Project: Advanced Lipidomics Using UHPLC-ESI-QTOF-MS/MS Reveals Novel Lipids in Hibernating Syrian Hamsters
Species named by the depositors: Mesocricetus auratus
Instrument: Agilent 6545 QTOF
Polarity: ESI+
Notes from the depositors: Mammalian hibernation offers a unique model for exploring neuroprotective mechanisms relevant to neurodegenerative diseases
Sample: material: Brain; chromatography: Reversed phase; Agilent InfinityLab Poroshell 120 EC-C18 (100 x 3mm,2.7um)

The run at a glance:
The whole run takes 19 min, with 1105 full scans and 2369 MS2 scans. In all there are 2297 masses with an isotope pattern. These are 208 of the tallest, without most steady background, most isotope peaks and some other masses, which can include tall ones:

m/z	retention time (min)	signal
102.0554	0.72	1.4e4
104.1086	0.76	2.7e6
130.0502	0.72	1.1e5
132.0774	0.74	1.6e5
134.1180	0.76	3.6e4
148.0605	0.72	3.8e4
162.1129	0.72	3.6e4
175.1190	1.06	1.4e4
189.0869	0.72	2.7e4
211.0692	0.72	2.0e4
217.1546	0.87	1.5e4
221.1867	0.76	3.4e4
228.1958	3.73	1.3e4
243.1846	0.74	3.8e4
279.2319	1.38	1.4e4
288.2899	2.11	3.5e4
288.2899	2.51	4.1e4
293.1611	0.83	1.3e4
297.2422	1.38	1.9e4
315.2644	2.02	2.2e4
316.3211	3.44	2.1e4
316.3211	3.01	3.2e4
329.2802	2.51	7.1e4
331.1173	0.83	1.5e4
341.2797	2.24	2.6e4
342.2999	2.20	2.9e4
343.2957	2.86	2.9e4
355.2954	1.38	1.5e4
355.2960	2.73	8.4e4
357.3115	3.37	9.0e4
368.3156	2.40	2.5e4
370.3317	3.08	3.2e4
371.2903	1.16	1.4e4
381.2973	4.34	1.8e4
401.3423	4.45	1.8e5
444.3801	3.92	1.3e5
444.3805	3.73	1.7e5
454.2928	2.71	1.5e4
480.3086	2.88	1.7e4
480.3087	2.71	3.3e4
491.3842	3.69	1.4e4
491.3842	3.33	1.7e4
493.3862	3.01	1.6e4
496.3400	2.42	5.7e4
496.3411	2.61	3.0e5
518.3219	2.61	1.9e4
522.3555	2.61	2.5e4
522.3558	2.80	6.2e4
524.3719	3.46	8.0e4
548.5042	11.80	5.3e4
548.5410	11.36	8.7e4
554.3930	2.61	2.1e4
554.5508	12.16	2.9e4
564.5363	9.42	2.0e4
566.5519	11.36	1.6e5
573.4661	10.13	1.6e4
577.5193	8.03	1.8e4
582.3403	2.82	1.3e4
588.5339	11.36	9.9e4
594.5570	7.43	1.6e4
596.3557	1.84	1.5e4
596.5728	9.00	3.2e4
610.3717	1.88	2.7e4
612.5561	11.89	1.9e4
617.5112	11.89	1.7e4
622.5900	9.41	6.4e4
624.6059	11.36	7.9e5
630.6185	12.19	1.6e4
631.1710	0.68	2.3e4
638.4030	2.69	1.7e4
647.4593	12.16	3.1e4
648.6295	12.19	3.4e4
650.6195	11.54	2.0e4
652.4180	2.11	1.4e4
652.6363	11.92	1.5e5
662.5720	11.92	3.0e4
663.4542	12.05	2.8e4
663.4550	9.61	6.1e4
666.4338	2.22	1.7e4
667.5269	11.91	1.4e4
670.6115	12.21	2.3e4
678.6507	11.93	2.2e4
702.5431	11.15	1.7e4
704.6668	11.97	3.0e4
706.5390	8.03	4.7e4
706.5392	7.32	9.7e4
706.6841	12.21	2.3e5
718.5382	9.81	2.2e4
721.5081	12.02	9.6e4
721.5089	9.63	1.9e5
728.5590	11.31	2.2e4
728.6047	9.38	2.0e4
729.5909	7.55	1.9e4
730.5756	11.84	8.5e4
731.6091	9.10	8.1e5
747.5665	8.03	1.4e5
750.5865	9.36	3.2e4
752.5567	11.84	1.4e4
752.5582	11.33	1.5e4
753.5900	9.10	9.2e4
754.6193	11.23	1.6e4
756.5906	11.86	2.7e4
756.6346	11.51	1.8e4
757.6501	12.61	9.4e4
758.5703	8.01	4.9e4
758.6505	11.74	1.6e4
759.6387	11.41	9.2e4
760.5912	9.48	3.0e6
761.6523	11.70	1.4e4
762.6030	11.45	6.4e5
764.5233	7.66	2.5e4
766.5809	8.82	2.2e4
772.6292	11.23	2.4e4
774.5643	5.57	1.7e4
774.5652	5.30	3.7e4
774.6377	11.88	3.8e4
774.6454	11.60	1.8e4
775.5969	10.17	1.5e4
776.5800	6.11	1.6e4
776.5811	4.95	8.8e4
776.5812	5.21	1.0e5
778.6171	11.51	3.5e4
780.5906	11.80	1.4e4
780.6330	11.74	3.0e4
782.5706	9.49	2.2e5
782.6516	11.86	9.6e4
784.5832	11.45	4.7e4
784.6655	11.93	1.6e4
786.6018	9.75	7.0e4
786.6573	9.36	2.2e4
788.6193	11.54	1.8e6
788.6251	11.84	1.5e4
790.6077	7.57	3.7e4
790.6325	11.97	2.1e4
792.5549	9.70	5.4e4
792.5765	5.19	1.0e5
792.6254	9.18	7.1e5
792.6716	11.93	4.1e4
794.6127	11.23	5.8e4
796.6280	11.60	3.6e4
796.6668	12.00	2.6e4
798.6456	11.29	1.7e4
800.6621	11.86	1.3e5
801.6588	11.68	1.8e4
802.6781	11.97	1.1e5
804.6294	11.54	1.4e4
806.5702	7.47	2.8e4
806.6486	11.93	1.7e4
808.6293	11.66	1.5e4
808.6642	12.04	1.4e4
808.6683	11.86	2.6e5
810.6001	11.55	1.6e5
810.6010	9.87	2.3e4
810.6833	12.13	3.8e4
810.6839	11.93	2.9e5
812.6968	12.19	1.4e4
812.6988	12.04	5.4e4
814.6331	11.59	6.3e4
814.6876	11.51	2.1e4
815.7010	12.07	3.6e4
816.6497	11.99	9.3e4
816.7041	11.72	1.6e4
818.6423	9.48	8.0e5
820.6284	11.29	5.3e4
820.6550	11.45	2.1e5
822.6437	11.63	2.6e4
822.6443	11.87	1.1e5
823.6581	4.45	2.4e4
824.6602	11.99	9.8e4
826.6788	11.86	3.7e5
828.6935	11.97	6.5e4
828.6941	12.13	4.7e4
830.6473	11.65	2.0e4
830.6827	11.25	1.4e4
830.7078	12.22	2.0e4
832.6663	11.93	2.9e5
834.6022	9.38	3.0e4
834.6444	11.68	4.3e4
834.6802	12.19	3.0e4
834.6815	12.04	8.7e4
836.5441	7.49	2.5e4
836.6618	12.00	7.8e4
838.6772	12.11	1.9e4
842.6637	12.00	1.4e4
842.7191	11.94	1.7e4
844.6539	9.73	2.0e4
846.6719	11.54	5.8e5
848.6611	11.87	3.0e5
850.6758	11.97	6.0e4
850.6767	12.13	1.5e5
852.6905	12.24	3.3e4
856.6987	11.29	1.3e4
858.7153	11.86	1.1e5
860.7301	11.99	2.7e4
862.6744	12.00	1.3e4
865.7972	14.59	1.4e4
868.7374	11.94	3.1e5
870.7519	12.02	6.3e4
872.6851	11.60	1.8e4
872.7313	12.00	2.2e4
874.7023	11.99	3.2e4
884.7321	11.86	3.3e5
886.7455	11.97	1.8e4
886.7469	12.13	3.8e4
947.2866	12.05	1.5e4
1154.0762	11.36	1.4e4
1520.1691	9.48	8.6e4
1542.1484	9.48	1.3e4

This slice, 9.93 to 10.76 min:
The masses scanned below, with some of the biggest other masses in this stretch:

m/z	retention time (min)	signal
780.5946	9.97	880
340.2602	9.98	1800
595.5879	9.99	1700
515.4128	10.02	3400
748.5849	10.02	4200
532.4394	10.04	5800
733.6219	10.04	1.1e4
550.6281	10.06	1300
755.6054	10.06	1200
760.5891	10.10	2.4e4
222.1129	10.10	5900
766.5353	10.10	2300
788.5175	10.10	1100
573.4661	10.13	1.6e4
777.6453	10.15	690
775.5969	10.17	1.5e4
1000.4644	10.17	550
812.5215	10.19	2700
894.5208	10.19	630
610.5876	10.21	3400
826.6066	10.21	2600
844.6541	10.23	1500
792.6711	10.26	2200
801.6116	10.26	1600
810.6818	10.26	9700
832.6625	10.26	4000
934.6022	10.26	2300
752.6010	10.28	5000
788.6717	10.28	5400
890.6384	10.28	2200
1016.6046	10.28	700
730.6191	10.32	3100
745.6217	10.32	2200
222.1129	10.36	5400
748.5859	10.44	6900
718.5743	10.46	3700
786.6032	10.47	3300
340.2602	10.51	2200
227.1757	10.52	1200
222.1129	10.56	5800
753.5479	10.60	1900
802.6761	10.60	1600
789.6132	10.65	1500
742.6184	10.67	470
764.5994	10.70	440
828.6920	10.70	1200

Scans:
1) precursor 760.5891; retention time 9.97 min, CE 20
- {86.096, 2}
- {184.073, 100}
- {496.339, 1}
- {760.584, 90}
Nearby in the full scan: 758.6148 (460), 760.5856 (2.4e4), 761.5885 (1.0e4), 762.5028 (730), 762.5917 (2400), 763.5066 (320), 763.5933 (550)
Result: Best ion formula, uncertain: C42H83NO8P+. Confidence 0.81. Likely class: Glycerophospholipids.
Peak assignments: 184.073 C5H15NO4P+; 760.584 precursor

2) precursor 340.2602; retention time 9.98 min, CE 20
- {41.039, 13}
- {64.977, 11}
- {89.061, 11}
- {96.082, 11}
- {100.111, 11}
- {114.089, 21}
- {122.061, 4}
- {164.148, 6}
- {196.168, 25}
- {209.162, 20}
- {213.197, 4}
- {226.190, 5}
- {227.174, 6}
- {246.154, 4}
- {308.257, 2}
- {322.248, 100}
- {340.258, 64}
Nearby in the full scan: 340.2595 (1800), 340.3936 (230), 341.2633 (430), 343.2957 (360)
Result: Best ion formula, uncertain: C18H34N3O3+. This spectrum alone may not be enough to confirm it. Confidence 0.77.
Peak assignments: 41.039 C3H5+; 96.082 C6H10N+; 322.248 C18H32N3O2+ loss of H2O; 340.258 precursor
Candidates for C18H33N3O3 [M+H]+, with the chance of each: O=C1CCCCCNC(=O)CCCCCNC(=O)CCCCCN1, p=43%; other, p=57%

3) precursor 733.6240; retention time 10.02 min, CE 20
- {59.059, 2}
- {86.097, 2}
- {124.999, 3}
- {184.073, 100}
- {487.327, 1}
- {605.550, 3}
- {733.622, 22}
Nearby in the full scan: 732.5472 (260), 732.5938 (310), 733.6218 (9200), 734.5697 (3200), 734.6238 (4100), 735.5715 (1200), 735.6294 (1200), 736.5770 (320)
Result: [M+H]+ of SM 36:0;O2, C41H85N2O6P (rule-based lipid annotation).
Peak assignments: 184.073 C5H15NO4P+; 733.622 precursor

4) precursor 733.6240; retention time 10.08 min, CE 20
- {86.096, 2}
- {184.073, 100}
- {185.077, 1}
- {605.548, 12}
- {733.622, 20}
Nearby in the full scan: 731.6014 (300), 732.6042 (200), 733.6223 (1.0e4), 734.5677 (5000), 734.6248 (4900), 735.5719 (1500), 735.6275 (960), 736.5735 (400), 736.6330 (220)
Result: Ion C41H86N2O6P+, likely [M+H]+ of C41H85N2O6P; structure open. Confidence 0.90. Likely class: Sphingolipids.
Peak assignments: 184.073 C5H15NO4P+; 733.622 precursor

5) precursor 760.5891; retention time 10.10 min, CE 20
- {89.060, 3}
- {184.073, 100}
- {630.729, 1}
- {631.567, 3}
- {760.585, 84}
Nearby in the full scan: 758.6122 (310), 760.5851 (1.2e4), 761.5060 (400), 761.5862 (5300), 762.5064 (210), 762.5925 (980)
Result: Ion C42H83NO8P+, likely [M+H]+ of C42H82NO8P; structure open. Confidence 0.84. Likely class: Glycerophospholipids.
Peak assignments: 184.073 C5H15NO4P+; 760.585 precursor

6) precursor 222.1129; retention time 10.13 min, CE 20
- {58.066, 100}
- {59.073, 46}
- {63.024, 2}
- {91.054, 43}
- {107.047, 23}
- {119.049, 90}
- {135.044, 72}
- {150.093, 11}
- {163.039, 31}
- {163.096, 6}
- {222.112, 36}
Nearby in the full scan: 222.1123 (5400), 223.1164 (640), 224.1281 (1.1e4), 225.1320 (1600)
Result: Ion C12H16NO3+, likely [M]+ of C12H16NO3; structure open. Confidence 0.71.
Peak assignments: 58.066 C3H8N+; 91.054 C7H7+; 119.049 C8H7O+; 135.044 C8H7O2+ loss of C4H9NO; 163.039 C9H7O3+ loss of C3H9N; 222.112 precursor
Candidates for C12H16NO3 [M]+, with the chance of each: C[N+](C)(C)CC(=O)c1ccc(C(=O)O)cc1 (in silico), p=10%; C[N+](C)(C)Cc1ccc(C(=O)C(=O)O)cc1 (in silico), p=5%; other, p=85%

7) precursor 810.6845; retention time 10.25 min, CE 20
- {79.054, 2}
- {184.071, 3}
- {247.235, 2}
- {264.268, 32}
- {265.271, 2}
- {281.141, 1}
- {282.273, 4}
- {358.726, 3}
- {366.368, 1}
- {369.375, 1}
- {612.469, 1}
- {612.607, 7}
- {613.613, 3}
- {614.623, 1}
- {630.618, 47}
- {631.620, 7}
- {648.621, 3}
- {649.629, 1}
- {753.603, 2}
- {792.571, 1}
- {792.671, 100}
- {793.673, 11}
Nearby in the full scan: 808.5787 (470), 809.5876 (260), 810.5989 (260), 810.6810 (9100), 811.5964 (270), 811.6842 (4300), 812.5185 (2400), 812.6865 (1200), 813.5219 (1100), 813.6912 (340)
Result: [M+H]+ of HexCer 18:1;O2/24:1, C48H91NO8 (rule-based lipid annotation).
Peak assignments: 264.268 C18H34N+; 612.607 C42H78NO+; 630.618 C42H80NO2+; 792.671 C48H90NO7+ loss of H2O

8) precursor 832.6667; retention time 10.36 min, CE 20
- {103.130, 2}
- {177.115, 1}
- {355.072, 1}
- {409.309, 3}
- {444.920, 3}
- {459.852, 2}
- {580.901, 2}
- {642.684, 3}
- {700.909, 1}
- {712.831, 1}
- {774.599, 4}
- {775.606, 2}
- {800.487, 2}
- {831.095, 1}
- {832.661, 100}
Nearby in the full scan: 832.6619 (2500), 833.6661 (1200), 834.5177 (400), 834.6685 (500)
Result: Appears at about the same time as scan 7, and the two masses fit one molecule, C48H91NO8, as [M+H]+ there and [M+Na]+ here. That would make the ion C48H91NNaO8+.

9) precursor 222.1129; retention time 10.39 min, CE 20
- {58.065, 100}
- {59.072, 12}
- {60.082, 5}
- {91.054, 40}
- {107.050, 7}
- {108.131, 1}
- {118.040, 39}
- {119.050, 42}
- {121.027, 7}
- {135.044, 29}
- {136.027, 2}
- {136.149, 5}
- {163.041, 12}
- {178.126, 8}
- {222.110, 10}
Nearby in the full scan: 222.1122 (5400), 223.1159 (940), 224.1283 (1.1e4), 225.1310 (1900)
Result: The ion is C12H16NO3+. Confidence 1.00.
Peak assignments: 58.065 C3H8N+; 91.054 C7H7+; 107.050 C7H7O+; 119.050 C8H7O+; 135.044 C8H7O2+ loss of C4H9NO; 222.110 precursor

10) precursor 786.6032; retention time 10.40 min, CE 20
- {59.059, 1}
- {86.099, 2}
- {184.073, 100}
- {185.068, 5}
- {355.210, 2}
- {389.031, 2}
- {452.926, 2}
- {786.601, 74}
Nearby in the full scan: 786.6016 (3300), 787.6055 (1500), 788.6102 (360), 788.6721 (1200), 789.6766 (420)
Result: Lipid: PC 36:2 (C44H84NO8P, [M+H]+).
Peak assignments: 184.073 C5H15NO4P+; 786.601 precursor

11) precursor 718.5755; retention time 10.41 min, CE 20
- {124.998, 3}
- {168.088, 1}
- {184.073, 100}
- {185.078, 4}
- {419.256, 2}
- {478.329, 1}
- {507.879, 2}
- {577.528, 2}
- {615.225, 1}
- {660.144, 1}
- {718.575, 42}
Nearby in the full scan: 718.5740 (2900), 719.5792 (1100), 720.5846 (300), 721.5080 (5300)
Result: ether phosphatidylcholine; PC O-32:1; C40H80NO7P; [M+H]+.
Peak assignments: 184.073 C5H15NO4P+; 718.575 precursor

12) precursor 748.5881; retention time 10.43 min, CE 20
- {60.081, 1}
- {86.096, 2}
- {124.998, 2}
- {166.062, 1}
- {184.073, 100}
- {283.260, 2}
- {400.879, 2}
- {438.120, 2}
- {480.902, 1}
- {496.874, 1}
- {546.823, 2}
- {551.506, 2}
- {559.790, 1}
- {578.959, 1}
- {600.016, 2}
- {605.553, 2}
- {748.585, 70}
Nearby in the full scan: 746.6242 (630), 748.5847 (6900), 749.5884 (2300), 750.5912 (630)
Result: phosphatidylcholine; PC 33:0; C41H82NO8P; [M+H]+.
Peak assignments: 184.073 C5H15NO4P+; 748.585 precursor

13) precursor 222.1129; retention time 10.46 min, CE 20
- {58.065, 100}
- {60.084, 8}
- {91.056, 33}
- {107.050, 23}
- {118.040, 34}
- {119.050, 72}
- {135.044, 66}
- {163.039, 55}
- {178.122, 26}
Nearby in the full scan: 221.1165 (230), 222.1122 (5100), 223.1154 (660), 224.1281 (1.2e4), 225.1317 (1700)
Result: The ion is C12H16NO3+. Confidence 1.00.
Peak assignments: 58.065 C3H8N+; 107.050 C7H7O+; 118.040 C8H6O+•; 119.050 C8H7O+; 135.044 C8H7O2+ loss of C4H9NO; 163.039 C9H7O3+ loss of C3H9N; 178.122 C11H16NO+ loss of CO2

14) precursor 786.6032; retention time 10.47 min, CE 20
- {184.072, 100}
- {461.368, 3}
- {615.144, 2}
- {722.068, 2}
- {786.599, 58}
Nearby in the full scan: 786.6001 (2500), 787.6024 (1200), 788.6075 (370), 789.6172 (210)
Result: The ion is C44H85NO8P+. Confidence 0.97. Likely class: Glycerophospholipids.
Peak assignments: 184.072 C5H15NO4P+; 786.599 precursor

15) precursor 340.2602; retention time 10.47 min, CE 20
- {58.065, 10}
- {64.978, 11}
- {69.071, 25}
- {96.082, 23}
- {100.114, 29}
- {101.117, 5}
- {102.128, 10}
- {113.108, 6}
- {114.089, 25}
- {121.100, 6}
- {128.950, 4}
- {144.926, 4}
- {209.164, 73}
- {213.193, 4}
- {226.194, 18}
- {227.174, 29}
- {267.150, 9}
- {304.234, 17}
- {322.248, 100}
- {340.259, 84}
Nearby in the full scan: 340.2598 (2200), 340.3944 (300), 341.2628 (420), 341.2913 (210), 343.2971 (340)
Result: Best ion formula, uncertain: C18H34N3O3+. This scan alone may not settle the call. Confidence 0.73.
Peak assignments: 58.065 C3H8N+; 96.082 C6H10N+; 102.128 C6H16N+; 209.164 C12H21N2O+; 322.248 C18H32N3O2+ loss of H2O; 340.259 precursor

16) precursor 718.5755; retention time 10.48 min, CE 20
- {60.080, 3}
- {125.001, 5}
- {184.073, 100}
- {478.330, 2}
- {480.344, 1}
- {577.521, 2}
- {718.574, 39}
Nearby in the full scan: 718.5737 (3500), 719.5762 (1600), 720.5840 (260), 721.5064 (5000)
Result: Lipid: PC O-32:1 (C40H80NO7P, [M+H]+).
Peak assignments: 184.073 C5H15NO4P+; 718.574 precursor

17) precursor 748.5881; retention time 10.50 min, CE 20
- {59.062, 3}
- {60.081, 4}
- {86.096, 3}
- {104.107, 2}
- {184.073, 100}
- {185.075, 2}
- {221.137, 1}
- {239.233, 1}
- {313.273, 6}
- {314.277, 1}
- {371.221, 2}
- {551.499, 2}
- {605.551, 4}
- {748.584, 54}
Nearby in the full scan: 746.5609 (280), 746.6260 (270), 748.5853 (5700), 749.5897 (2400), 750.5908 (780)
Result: Lipid: PC 33:0 (C41H82NO8P, [M+H]+).
Peak assignments: 184.073 C5H15NO4P+; 313.273 C19H37O3+; 605.551 C39H73O4+

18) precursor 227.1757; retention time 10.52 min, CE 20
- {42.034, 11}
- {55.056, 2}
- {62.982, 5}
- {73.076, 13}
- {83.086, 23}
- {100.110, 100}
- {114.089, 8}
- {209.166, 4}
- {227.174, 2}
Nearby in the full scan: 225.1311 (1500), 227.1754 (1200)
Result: Best ion formula, uncertain: C12H23N2O2+. This spectrum alone may not be enough to confirm it. Some main peaks are unassigned, so the spectrum may be mixed.

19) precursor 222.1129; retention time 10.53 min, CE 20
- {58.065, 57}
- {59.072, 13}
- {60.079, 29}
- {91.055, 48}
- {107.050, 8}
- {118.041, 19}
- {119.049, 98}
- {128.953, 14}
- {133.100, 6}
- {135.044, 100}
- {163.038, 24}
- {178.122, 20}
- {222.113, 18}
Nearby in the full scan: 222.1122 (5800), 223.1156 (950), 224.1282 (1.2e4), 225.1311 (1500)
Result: The ion is C12H16NO3+. Confidence 1.00.
Peak assignments: 58.065 C3H8N+; 91.055 C7H7+; 107.050 C7H7O+; 118.041 C8H6O+•; 119.049 C8H7O+; 135.044 C8H7O2+ loss of C4H9NO; 163.038 C9H7O3+ loss of C3H9N; 178.122 C11H16NO+ loss of CO2; 222.113 precursor

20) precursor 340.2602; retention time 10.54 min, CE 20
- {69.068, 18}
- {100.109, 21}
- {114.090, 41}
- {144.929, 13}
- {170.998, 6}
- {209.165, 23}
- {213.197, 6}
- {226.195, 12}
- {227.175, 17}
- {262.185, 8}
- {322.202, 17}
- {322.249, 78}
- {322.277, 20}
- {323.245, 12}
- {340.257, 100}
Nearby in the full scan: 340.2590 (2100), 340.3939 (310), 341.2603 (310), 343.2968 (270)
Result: Best ion formula, uncertain: C18H34N3O3+. This scan alone may not settle the call.

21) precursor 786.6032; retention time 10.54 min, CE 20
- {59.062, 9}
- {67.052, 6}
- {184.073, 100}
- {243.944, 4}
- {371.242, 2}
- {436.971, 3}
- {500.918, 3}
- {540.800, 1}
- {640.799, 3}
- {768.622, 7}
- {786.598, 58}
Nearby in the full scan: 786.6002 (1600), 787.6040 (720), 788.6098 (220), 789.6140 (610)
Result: phosphatidylcholine; PC 36:2; C44H84NO8P; [M+H]+. Sum composition; the individual chains are not resolved.
Peak assignments: 184.073 C5H15NO4P+; 786.598 precursor

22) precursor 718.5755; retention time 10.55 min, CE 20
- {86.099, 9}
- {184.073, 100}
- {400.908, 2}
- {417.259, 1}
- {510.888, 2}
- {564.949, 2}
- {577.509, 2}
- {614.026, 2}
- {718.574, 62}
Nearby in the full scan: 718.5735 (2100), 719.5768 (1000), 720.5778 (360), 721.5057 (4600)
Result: Lipid: PC O-32:1 (C40H80NO7P, [M+H]+).
Peak assignments: 184.073 C5H15NO4P+; 718.574 precursor

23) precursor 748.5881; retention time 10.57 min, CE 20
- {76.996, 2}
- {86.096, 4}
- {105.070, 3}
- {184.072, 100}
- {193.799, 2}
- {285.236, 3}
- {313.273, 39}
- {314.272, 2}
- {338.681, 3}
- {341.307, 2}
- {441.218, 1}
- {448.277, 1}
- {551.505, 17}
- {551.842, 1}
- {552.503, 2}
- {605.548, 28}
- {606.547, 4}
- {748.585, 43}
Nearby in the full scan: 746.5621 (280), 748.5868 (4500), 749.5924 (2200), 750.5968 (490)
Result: phosphatidylcholine; PC 33:0; C41H82NO8P; [M+H]+.
Peak assignments: 184.072 C5H15NO4P+; 313.273 C19H37O3+; 605.548 C39H73O4+; 748.585 precursor

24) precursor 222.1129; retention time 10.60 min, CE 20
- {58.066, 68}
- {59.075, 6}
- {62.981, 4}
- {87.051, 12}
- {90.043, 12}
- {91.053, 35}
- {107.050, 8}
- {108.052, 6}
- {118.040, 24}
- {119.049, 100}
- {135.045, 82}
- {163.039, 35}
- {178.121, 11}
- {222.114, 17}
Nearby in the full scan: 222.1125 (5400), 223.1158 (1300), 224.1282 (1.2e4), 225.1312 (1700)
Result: The ion is C12H16NO3+. This scan alone may not settle the call. Confidence 0.98.
Peak assignments: 91.053 C7H7+; 119.049 C8H7O+; 135.045 C8H7O2+ loss of C4H9NO; 163.039 C9H7O3+ loss of C3H9N; 222.114 precursor

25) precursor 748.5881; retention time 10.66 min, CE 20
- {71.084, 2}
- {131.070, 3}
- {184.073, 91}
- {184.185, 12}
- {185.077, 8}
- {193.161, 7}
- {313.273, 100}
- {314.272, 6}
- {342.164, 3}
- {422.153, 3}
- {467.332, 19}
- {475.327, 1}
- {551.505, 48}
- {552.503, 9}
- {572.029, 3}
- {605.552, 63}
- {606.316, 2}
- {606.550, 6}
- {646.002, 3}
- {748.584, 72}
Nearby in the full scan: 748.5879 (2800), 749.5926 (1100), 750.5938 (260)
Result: [M+H]+ of PC 33:0, C41H82NO8P (rule-based lipid annotation).
Peak assignments: 184.073 C5H15NO4P+; 313.273 C19H37O3+; 551.505 C35H67O4+; 748.584 precursor

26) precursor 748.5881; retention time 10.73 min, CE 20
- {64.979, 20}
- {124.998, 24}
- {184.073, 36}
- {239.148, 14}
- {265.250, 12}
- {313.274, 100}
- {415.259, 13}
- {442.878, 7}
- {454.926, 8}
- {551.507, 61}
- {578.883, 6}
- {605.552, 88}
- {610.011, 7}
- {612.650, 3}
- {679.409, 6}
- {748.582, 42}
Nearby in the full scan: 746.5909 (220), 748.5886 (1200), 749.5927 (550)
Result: Best ion formula, uncertain: C41H83NO8P+. Confidence 0.76. Likely class: Glycerophospholipids.
Peak assignments: 184.073 C5H15NO4P+; 313.274 C19H37O3+; 551.507 C38H65NO+•; 605.552 C39H73O4+; 748.582 precursor

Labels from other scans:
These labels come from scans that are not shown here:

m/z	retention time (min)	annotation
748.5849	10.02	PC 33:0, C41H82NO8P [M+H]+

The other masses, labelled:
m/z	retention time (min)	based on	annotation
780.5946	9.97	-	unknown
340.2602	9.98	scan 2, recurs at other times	tentatively C18H34N3O3+ (perhaps background, or a peak's tail)
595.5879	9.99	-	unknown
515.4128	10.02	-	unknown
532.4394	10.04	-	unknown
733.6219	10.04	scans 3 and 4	SM 36:0;O2, C41H85N2O6P [M+H]+
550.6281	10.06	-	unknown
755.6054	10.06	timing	probably [M+Na]+ of the molecule that gives 733.6219 (SM 36:0;O2)
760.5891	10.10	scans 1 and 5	probably C42H82NO8P [M+H]+
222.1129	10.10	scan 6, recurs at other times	probably C12H16NO3 [M]+ (perhaps background, or a peak's tail)
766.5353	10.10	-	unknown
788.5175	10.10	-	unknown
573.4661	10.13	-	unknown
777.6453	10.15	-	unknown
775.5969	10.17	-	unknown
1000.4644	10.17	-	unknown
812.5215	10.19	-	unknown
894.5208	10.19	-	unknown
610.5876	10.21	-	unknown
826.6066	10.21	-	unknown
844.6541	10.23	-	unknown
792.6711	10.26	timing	probably [M+H-H2O]+ of the molecule that gives 810.6818 (HexCer 18:1;O2/24:1)
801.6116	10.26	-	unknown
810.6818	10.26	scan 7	HexCer 18:1;O2/24:1, C48H91NO8 [M+H]+
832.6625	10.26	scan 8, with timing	probably [M+Na]+ of the molecule that gives 810.6818 (HexCer 18:1;O2/24:1)
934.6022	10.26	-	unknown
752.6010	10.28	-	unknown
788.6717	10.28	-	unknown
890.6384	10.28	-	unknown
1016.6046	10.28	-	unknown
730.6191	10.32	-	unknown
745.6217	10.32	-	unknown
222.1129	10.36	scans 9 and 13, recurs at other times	C12H16NO3+ (perhaps background, or a peak's tail)
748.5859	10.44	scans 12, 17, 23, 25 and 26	PC 33:0, C41H82NO8P [M+H]+
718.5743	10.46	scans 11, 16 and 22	PC O-32:1, C40H80NO7P [M+H]+
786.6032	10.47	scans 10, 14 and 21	PC 36:2, C44H84NO8P [M+H]+
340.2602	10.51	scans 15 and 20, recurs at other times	tentatively C18H34N3O3+ (perhaps background, or a peak's tail)
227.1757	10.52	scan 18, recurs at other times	tentatively C12H23N2O2+ (the spectrum may be mixed) (perhaps background, or a peak's tail)
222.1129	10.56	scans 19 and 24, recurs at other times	C12H16NO3+ (perhaps background, or a peak's tail)
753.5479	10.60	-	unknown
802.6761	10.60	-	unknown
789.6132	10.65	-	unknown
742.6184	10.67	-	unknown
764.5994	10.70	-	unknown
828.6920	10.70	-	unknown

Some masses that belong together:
- At 10.04 min, 2 masses probably come from one molecule, SM 36:0;O2 (C41H85N2O6P): 733.6219 [M+H]+ and 755.6054 [M+Na]+.
- At 10.26 min, 3 masses probably come from one molecule, HexCer 18:1;O2/24:1 (C48H91NO8): 810.6818 [M+H]+, 832.6625 [M+Na]+ and 792.6711 [M+H-H2O]+.